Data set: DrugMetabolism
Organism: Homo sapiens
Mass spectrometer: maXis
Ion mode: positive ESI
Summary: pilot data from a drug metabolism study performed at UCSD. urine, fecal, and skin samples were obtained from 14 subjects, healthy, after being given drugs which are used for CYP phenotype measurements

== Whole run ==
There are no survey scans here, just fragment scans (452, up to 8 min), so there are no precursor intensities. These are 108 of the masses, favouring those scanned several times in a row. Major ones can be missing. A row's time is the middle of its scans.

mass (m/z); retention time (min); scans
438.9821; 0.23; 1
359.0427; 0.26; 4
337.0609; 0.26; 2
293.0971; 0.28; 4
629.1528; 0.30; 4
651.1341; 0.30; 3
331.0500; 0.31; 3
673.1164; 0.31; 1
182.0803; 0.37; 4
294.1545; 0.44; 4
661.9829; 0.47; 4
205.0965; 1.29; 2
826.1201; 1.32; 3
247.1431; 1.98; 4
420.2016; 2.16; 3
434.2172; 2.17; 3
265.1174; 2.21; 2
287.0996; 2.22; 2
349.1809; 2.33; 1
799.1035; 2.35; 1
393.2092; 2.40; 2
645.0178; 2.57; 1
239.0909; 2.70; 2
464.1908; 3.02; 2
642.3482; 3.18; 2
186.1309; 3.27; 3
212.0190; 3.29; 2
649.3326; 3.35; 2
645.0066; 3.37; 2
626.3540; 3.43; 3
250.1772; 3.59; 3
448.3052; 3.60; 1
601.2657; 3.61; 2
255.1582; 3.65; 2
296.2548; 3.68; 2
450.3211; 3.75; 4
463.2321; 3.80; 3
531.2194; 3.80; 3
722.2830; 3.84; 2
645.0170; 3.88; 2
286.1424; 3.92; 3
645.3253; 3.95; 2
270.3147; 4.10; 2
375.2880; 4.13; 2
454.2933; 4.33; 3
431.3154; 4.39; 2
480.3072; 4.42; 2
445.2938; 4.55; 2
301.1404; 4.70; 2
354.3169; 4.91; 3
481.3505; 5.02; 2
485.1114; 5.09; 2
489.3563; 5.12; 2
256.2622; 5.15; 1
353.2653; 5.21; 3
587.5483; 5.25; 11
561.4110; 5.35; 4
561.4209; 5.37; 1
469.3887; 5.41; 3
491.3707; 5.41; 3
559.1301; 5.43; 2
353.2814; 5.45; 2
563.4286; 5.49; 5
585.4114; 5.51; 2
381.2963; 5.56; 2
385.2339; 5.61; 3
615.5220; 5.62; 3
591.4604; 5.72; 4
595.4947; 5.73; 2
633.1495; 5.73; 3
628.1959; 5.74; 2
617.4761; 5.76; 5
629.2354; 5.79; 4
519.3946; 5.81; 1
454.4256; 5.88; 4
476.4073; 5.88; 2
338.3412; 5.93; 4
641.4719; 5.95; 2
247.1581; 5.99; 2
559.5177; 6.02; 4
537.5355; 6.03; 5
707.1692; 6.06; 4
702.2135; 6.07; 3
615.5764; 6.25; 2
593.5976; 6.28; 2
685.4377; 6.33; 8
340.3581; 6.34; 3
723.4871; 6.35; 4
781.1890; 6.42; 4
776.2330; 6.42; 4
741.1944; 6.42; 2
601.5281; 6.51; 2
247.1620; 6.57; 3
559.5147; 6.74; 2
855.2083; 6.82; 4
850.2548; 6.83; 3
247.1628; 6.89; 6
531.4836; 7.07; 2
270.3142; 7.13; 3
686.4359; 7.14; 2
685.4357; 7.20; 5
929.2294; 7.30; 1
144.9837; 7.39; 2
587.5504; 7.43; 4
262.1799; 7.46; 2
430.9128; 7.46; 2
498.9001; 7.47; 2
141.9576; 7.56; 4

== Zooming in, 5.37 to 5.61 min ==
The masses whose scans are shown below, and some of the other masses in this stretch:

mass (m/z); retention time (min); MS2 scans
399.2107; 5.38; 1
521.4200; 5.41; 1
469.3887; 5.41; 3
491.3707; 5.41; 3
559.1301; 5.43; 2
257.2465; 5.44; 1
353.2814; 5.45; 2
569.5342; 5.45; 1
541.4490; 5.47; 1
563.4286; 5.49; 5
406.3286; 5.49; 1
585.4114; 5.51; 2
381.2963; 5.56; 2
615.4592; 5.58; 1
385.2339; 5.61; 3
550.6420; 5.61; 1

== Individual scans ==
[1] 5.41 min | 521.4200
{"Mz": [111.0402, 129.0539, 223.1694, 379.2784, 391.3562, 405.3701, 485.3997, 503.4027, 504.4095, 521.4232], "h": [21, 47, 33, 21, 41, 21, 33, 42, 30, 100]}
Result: Tentative composition C32H57O5+.
Assigned peaks:
- 521.4232: precursor
- 503.4027: C32H55O4+
- 485.3997: C32H53O3+
- 405.3701: C27H49O2+
- 391.3562: C26H47O2+
- 223.1694: C14H23O2+
- 129.0539: C6H9O3+

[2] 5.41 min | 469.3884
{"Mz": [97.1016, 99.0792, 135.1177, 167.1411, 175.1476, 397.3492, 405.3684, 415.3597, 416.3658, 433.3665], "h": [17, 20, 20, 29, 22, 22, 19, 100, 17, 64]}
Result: Tentative composition C28H53O5+.
Assigned peaks:
- 433.3665: C28H49O3+
- 415.3597: C28H47O2+
- 405.3684: C27H49O2+
- 175.1476: C13H19+
- 167.1411: C11H19O+
- 135.1177: C10H15+
- 99.0792: C6H11O+
- 97.1016: C7H13+

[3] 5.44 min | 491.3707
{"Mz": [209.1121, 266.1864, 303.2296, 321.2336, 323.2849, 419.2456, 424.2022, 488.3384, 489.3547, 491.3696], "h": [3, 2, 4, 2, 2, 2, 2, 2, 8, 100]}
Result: Tentative composition C30H51O5+. A better scan would help confirm this.

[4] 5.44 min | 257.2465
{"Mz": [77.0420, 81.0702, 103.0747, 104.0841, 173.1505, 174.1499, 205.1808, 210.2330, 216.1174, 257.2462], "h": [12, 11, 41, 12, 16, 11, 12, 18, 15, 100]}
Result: C16H33O2+; most likely C16H32O2 as [M+H]+. No structure assigned. Likely class: Fatty Acyls.
Assigned peaks:
- 257.2462: precursor
- 103.0747: C5H11O2+
- 81.0702: C6H9+
Candidates for C16H32O2 [M+H]+, with the chance of each:
- 0.47 Methyl pentadecanoate, CCCCCCCCCCCCCCC(=O)OC
- 0.03 undecyl pentanoate, CCCCCCCCCCCOC(=O)CCCC
- 0.50 none of these

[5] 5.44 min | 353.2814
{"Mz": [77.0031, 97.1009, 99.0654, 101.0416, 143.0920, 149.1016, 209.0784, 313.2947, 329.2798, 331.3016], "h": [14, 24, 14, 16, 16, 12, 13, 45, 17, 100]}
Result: Small ions: 97.1009 C7H13+.

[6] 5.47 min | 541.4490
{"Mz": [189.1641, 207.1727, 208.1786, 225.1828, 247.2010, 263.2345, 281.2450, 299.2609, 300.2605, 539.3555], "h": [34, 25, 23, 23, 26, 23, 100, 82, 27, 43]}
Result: Tentative composition C32H61O6+. A better scan would help confirm this.

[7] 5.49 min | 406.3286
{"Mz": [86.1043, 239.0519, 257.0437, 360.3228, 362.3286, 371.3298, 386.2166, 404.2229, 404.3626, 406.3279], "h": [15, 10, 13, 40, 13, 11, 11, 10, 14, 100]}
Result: Tentative composition C25H44NO3+. A better scan would help confirm this.

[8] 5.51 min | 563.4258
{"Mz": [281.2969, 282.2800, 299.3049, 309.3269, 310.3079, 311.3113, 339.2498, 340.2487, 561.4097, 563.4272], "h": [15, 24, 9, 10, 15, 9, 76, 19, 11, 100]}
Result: Tentative composition C32H60NaO6+. A better scan would help confirm this.

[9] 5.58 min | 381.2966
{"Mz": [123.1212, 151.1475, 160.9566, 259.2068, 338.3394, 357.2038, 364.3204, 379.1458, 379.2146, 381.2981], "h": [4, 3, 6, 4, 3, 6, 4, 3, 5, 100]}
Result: The ion is C21H42NaO4+. This ion alone may not settle the call.

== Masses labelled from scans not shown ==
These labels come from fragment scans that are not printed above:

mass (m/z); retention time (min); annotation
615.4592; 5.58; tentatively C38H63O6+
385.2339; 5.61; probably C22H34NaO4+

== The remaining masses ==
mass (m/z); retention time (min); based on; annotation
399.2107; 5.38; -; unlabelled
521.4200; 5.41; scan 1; tentatively C32H57O5+
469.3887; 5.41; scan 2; tentatively C28H53O5+
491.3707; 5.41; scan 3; tentatively C30H51O5+
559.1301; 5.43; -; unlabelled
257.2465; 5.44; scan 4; probably C16H32O2 [M+H]+
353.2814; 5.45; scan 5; unlabelled
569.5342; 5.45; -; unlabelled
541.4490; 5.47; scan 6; tentatively C32H61O6+
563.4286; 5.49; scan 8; tentatively C32H60NaO6+
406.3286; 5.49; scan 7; tentatively C25H44NO3+
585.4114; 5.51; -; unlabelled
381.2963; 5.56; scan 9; probably C21H42NaO4+
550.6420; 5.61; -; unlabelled